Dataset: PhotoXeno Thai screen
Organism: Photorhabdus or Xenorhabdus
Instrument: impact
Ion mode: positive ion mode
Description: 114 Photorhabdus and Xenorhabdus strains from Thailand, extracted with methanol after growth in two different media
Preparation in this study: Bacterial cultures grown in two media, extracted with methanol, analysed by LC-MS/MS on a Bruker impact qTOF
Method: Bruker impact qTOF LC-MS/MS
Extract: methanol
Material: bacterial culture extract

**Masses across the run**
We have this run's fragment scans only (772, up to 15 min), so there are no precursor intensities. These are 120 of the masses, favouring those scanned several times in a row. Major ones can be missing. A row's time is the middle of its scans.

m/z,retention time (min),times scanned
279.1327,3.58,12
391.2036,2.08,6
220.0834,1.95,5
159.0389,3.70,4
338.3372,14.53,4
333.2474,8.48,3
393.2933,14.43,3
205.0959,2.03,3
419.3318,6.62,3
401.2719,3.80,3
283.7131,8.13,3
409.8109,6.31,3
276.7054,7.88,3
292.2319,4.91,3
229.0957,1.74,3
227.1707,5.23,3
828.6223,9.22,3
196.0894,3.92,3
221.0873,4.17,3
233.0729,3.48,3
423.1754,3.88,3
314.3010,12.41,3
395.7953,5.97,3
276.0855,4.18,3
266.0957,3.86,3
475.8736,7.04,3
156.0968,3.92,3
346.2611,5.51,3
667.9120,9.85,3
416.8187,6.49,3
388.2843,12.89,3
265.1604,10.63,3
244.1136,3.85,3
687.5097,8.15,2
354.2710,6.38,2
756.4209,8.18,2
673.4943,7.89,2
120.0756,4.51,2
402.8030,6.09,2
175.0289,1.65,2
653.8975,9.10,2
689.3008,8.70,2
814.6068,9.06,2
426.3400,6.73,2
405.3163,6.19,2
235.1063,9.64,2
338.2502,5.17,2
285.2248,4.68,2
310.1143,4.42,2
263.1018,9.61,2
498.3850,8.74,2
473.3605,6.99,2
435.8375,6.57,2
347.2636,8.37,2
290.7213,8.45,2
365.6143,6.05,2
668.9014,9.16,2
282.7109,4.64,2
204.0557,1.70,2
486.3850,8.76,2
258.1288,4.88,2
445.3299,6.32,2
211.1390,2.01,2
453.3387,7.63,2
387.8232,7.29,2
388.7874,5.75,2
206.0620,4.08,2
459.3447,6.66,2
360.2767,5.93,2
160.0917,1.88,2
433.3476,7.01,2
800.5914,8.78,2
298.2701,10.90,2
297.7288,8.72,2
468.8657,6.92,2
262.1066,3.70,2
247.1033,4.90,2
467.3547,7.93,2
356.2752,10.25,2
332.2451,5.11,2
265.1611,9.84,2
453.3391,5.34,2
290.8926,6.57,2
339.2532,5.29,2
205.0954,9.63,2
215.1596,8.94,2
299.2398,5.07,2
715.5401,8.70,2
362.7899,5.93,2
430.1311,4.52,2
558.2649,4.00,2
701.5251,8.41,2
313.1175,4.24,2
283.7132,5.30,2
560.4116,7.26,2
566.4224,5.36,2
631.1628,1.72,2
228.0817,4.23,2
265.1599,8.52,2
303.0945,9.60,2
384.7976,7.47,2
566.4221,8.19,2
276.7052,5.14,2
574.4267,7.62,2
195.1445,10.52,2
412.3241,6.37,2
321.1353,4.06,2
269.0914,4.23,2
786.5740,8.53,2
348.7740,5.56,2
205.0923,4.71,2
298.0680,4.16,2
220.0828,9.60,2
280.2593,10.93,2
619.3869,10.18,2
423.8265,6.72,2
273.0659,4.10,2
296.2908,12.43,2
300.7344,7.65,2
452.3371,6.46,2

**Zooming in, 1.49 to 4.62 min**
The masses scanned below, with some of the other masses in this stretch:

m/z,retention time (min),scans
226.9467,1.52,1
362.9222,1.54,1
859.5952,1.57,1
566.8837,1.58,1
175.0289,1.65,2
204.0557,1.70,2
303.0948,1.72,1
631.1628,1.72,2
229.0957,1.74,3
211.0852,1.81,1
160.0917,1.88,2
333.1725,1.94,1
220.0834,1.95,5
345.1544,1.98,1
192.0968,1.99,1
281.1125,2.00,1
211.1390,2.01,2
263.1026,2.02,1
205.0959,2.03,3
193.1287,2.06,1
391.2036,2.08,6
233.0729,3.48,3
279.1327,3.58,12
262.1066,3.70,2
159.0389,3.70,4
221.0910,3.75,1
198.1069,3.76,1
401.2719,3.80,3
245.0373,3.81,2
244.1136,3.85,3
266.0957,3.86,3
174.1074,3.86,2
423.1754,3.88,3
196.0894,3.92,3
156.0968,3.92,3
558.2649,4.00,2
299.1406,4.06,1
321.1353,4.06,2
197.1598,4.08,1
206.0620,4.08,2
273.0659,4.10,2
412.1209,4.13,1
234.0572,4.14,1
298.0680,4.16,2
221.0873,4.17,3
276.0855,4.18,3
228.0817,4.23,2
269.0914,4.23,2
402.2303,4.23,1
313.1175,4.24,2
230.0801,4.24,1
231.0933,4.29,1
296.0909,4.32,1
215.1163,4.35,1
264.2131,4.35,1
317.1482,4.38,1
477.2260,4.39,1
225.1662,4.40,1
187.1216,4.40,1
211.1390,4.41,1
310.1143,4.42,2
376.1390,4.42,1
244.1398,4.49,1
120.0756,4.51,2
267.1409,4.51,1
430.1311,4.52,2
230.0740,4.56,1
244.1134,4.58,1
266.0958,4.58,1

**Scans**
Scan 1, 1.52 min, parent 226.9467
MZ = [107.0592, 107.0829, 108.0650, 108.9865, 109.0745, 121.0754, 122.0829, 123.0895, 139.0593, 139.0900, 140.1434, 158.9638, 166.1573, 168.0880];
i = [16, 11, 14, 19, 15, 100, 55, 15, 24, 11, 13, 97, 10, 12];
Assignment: Unknown.

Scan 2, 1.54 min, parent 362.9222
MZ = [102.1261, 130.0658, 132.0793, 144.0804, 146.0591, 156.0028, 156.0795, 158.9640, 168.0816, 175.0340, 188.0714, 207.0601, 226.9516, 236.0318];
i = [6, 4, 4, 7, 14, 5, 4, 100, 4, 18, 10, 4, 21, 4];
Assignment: Low-mass fragments fit 144.0804 C10H10N+, 102.1261 C6H16N+.

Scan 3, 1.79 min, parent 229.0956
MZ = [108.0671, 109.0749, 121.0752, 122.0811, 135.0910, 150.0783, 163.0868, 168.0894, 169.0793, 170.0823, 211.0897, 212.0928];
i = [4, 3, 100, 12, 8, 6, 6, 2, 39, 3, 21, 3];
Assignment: Ion formula probably C13H13N2O2+. Estimated probability 0.63.
Annotated peaks: 121.0752 C7H9N2+ loss of C6H4O2 | 163.0868 C9H11N2O+ loss of C4H2O

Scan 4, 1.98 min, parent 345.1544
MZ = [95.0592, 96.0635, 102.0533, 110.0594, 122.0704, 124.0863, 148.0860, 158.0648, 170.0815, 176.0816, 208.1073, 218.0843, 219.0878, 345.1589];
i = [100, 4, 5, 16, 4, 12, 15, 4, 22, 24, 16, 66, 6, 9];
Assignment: Formula candidates: C17H21N4O4+, score 0.29.

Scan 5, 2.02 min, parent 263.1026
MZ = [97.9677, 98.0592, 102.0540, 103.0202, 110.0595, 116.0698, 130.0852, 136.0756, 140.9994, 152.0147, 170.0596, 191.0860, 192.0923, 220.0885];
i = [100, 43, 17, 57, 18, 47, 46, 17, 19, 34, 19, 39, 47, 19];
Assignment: Formula candidates: C10H19N2O4S+, score 0.11. Low-mass fragments fit 116.0698 C5H10NO2+, 102.0540 C4H8NO2+.

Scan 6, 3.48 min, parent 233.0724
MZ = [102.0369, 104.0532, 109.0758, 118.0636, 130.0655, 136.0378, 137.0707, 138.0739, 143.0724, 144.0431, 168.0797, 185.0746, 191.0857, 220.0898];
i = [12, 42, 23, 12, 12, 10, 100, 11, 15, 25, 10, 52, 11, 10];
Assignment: Formula candidates: C12H13N2OS+, score 0.75. Top candidate: [M+H]+ of C12H12N2OS. If C12H13N2OS+: assigned product ions: 168.0797 C12H10N+, 144.0431 C9H6NO+, 137.0707 C7H9N2O+, 130.0655 C9H8N+, 118.0636 C8H8N+, 109.0758 C6H9N2+, 102.0369 C4H8NS+.

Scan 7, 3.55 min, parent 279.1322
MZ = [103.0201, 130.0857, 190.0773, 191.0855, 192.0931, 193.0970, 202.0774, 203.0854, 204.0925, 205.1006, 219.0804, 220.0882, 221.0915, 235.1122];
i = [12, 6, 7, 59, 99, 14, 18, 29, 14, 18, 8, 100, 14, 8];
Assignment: Formula candidates: C11H23N2O4S+, score 0.22.

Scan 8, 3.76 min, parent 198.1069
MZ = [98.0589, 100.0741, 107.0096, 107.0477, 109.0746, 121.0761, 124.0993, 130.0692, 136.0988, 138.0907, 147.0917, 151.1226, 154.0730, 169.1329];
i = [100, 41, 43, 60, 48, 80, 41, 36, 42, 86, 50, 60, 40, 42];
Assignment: Low-mass fragments fit 151.1226 C9H15N2+.

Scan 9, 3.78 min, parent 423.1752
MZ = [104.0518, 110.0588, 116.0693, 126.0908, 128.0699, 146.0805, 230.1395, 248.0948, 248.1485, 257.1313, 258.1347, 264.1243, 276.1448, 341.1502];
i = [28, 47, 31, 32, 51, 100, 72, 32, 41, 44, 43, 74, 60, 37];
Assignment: Low-mass fragments fit 116.0693 C5H10NO2+.

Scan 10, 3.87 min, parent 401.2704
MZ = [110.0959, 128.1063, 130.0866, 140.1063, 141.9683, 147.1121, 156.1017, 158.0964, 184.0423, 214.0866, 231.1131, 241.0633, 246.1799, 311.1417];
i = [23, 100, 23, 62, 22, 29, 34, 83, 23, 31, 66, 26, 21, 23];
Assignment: Ion C19H37N4O5+, likely [M+H]+ of C19H36N4O5; structure open. A better scan would help confirm this. Estimated probability 0.86.
Annotated peaks: 110.0959 C7H12N+ | 128.1063 C7H14NO+ | 130.0866 C6H12NO2+ | 140.1063 C8H14NO+ | 147.1121 C6H15N2O2+ | 156.1017 C8H14NO2+ | 158.0964 C11H12N+ | 214.0866 C13H12NO2+ | 246.1799 C11H24N3O3+ loss of C8H13NO2

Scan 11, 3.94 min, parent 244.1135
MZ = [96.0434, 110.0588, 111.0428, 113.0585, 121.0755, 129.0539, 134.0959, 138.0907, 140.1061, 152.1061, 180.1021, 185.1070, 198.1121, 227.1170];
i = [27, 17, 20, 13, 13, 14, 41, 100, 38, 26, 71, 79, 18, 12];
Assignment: Ion formula probably C11H18NO5+. The call may need more than this one scan. Estimated probability 0.69.
Annotated peaks: 96.0434 C5H6NO+ loss of C6H12O4 | 110.0588 C6H8NO+ loss of C5H10O4 | 111.0428 C6H7O2+ loss of C5H11NO3 | 113.0585 C6H9O2+ loss of C5H9NO3 | 129.0539 C6H9O3+ loss of C5H9NO2 | 134.0959 C9H12N+ loss of C2H6O5 | 138.0907 C8H12NO+ loss of C3H6O4 | 140.1061 C8H14NO+ loss of C3H4O4 | 152.1061 C9H14NO+ loss of C2H4O4 | 180.1021 C10H14NO2+ loss of CH2O2 + H2O | 198.1121 C10H16NO3+ loss of CH2O2

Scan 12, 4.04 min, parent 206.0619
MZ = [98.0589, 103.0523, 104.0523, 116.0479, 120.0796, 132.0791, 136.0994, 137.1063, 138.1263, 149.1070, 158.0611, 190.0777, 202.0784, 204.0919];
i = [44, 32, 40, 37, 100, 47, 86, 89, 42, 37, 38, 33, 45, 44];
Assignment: Not annotated.

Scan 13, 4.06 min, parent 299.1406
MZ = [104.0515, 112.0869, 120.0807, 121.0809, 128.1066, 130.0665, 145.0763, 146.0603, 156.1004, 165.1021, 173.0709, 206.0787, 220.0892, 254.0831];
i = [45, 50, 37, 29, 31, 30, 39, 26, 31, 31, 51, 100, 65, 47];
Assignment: Formula candidates: C14H23N2O3S+, score 0.24. Losses from the precursor: C2H7N to 254.0831.

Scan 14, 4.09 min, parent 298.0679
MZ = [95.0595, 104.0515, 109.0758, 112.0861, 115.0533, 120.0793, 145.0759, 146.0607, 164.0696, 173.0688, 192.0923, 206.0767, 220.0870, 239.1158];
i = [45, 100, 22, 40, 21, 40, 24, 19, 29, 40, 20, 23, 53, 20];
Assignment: Unknown.

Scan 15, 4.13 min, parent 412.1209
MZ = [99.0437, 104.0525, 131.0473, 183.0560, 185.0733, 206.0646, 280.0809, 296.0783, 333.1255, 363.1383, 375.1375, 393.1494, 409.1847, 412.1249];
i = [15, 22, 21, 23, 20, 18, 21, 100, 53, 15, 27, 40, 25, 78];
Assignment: Losses from the precursor: C5H8O4 to 280.0809.

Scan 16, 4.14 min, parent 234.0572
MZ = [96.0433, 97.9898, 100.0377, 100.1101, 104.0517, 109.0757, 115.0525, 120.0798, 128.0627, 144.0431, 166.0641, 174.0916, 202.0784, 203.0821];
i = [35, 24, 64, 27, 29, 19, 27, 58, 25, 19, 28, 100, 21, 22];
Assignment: Formula candidates: C12H12NO2S+, score 0.72. Top candidate: [M+H]+ of C12H11NO2S. If C12H12NO2S+: assigned ions: 174.0916 C11H12NO+, 166.0641 C12H8N+, 144.0431 C9H6NO+, 120.0798 C8H10N+, 115.0525 C9H7+, 100.0377 C4H6NO2+, 96.0433 C5H6NO+.

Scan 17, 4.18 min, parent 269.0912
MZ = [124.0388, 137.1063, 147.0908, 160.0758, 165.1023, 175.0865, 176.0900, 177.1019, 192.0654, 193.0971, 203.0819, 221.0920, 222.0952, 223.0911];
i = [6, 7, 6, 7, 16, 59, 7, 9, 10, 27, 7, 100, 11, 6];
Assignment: Formula candidates: C15H13N2O3+, score 0.47.

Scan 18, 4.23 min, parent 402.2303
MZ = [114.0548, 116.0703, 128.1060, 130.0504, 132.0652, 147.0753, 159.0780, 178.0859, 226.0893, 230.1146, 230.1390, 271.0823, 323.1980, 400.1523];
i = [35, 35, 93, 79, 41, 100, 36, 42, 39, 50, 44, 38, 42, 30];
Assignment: Ion C17H32N5O6+, likely [M+H]+ of C17H31N5O6; structure open. A better scan would help confirm this. Estimated probability 0.84.
Annotated peaks: 114.0548 C5H8NO2+ | 116.0703 C5H10NO2+ | 128.1060 C7H14NO+ | 130.0504 C5H8NO3+ | 132.0652 C5H10NO3+ | 147.0753 C5H11N2O3+ | 178.0859 C10H12NO2+ | 230.1390 C11H20NO4+ loss of C6H12N4O2

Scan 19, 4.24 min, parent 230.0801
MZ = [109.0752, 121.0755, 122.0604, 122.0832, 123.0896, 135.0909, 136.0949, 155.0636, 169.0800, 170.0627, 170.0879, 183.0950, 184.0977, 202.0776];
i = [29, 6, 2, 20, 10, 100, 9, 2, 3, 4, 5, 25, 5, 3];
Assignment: Ion formula probably C13H12NO3+. A better scan would help confirm this. Some main peaks are unassigned, so the spectrum may be mixed.

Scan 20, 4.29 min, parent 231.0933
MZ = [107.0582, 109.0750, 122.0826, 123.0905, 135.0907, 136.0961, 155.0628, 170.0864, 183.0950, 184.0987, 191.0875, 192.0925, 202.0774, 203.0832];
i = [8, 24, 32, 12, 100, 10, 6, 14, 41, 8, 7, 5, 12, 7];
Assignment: Ion formula probably C13H15N2S+. Estimated probability 0.51.
Annotated peaks: 107.0582 C6H7N2+ loss of C7H8S | 109.0750 C6H9N2+ loss of C7H6S | 123.0905 C7H11N2+ loss of C6H4S | 135.0907 C8H11N2+ loss of C5H4S | 155.0628 C7H11N2S+ loss of C6H4 | 191.0875 C12H15S+ loss of CN2

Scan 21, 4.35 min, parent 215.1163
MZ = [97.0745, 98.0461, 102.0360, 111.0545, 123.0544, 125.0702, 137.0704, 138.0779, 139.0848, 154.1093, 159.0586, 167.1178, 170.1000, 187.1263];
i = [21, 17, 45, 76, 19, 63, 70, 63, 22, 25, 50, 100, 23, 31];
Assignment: Formula candidates: C13H15N2O+, score 0.57. Top candidate: [M+H]+ of C13H14N2O. If C13H15N2O+: fragment formulas: 139.0848 C7H11N2O+, 137.0704 C7H9N2O+, 125.0702 C6H9N2O+, 123.0544 C6H7N2O+, 111.0545 C5H7N2O+, 97.0745 C5H9N2+. Losses from the precursor: C6H6 to 137.0704.

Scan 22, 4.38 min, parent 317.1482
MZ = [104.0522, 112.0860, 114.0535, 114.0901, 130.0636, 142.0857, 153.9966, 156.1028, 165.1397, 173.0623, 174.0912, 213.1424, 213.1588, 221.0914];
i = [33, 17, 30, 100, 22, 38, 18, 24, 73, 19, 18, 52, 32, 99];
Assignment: Low-mass fragments fit 156.1028 C8H14NO2+.

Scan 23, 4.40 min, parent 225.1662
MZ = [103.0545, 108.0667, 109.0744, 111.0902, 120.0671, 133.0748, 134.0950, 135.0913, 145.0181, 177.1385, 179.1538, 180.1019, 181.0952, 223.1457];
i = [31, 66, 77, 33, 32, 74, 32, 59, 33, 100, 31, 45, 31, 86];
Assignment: No confident match or formula.

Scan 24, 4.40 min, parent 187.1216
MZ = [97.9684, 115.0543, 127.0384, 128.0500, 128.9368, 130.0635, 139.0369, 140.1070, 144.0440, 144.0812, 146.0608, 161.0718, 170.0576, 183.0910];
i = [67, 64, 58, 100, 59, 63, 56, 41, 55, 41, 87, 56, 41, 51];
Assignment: Ion formula probably C12H15N2+. Some main peaks are unassigned, so the spectrum may be mixed.

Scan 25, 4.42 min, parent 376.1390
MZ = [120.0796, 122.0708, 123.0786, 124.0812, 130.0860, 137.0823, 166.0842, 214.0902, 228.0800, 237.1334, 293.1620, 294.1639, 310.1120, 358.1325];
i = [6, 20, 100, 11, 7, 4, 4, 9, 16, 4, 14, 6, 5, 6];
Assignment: Formula candidates: C16H26NO7S+, score 0.14.

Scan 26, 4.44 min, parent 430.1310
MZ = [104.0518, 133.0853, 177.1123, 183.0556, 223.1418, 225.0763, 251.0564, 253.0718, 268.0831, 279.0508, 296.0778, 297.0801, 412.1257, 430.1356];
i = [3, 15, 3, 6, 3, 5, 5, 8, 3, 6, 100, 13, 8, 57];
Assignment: [M+H]+ of C19H19N5O7, probably O=c1[nH]c(=O)c2nc(-c3c[nH]c4ccccc34)c(=O)n(CC(O)C(O)C(O)CO)c2[nH]1. Estimated probability 0.73.
Annotated peaks: 133.0853 C6H13O3+ | 183.0556 C11H7N2O+ | 412.1257 C19H18N5O6+ loss of H2O | 430.1356 C19H20N5O7+ precursor
Chance of each structure for C19H19N5O7 [M+H]+: O=c1[nH]c(=O)c2nc(-c3c[nH]c4ccccc34)c(=O)n(CC(O)C(O)C(O)CO)c2[nH]1: 73% | something else: 27%

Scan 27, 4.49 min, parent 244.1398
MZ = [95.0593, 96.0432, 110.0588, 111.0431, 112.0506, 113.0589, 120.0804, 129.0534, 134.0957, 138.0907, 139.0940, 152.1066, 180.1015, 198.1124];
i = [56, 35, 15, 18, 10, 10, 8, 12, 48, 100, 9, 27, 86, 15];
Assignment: Unknown.

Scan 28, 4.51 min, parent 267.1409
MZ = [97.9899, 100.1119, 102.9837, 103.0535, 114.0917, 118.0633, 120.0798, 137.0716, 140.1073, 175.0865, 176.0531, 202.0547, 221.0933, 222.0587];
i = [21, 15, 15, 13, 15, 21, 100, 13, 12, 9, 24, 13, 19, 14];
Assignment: Low-mass fragments fit 100.1119 C6H14N+.

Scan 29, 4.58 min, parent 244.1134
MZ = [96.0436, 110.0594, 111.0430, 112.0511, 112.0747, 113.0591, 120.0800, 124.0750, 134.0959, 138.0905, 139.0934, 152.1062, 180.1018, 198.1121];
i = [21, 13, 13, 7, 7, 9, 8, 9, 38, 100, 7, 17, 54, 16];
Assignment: Ion C11H18NO5+, likely [M+H]+ of C11H17NO5; structure open. A better scan would help confirm this. Estimated probability 0.79.
Annotated peaks: 96.0436 C5H6NO+ loss of C6H12O4 | 110.0594 C6H8NO+ loss of C5H10O4 | 111.0430 C6H7O2+ loss of C5H11NO3 | 112.0747 C6H10NO+ loss of C5H8O4 | 113.0591 C6H9O2+ loss of C5H9NO3 | 120.0800 C8H10N+ loss of C3H8O5 | 124.0750 C7H10NO+ loss of C4H8O4 | 134.0959 C9H12N+ loss of C2H6O5 | 138.0905 C8H12NO+ loss of C3H6O4 | 152.1062 C9H14NO+ loss of C2H4O4 | 180.1018 C10H14NO2+ loss of CH2O2 + H2O | 198.1121 C10H16NO3+ loss of CH2O2

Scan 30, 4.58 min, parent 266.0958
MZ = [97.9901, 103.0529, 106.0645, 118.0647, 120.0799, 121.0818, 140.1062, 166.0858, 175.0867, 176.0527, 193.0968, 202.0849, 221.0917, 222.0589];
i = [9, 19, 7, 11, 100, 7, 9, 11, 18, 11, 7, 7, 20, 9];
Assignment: Elutes with scan 29, and the two masses fit one molecule, C11H17NO5, as [M+H]+ there and [M+Na]+ here. Going by this scan only: Formula candidates: C12H16N3O2S+, score 0.16.

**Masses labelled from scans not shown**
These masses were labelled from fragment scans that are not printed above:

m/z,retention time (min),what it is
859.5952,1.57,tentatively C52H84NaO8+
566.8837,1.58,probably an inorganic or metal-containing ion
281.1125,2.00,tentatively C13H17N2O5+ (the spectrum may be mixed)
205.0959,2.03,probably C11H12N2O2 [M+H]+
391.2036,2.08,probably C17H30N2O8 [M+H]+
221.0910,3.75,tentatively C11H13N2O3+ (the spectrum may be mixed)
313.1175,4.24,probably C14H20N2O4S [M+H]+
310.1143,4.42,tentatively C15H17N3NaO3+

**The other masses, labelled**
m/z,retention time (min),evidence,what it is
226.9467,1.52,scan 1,unknown
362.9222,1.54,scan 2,unknown
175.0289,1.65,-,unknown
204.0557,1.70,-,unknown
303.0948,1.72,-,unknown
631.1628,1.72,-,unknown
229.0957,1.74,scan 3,tentatively C13H13N2O2+
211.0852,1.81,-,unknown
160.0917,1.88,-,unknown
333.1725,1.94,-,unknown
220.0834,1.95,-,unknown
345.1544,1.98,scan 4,unknown
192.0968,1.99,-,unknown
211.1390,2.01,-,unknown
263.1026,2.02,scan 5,unknown
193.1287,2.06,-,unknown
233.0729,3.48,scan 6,unknown
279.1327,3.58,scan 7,unknown
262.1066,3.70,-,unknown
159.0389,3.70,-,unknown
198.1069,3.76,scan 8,unknown
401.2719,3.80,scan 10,probably C19H36N4O5 [M+H]+
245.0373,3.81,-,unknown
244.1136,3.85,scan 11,tentatively C11H18NO5+
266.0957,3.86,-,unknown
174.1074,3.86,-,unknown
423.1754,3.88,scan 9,unknown
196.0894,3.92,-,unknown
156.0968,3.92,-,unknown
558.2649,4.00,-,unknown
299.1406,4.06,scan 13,unknown
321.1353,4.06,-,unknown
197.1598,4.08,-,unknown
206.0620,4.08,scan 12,unknown
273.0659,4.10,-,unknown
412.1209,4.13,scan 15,unknown
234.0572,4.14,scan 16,unknown
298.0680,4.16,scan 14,unknown
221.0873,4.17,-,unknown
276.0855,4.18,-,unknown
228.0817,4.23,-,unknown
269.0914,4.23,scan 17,unknown
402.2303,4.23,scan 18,probably C17H31N5O6 [M+H]+
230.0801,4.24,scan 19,tentatively C13H12NO3+ (the spectrum may be mixed)
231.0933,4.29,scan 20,tentatively C13H15N2S+
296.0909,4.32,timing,probably [M+H-NH3]+ of the molecule that gives 313.1175 (C14H20N2O4S)
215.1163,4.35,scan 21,unknown
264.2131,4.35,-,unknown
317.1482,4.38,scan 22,unknown
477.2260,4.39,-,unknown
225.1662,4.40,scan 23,unknown
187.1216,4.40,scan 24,tentatively C12H15N2+ (the spectrum may be mixed)
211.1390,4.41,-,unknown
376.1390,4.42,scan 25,unknown
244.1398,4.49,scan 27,unknown
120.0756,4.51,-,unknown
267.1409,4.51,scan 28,unknown
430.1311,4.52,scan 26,"likely O=c1[nH]c(=O)c2nc(-c3c[nH]c4ccccc34)c(=O)n(CC(O)C(O)C(O)CO)c2[nH]1, C19H19N5O7 [M+H]+"
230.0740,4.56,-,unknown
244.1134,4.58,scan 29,probably C11H17NO5 [M+H]+
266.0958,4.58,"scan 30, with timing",probably [M+Na]+ of the molecule that gives 244.1134 (C11H17NO5)

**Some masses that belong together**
- At 4.24 min, 2 masses probably come from one molecule, C14H20N2O4S: 313.1175 [M+H]+ and 296.0909 [M+H-NH3]+.
- At 4.58 min, 2 masses probably come from one molecule, C11H17NO5: 244.1134 [M+H]+ and 266.0958 [M+Na]+.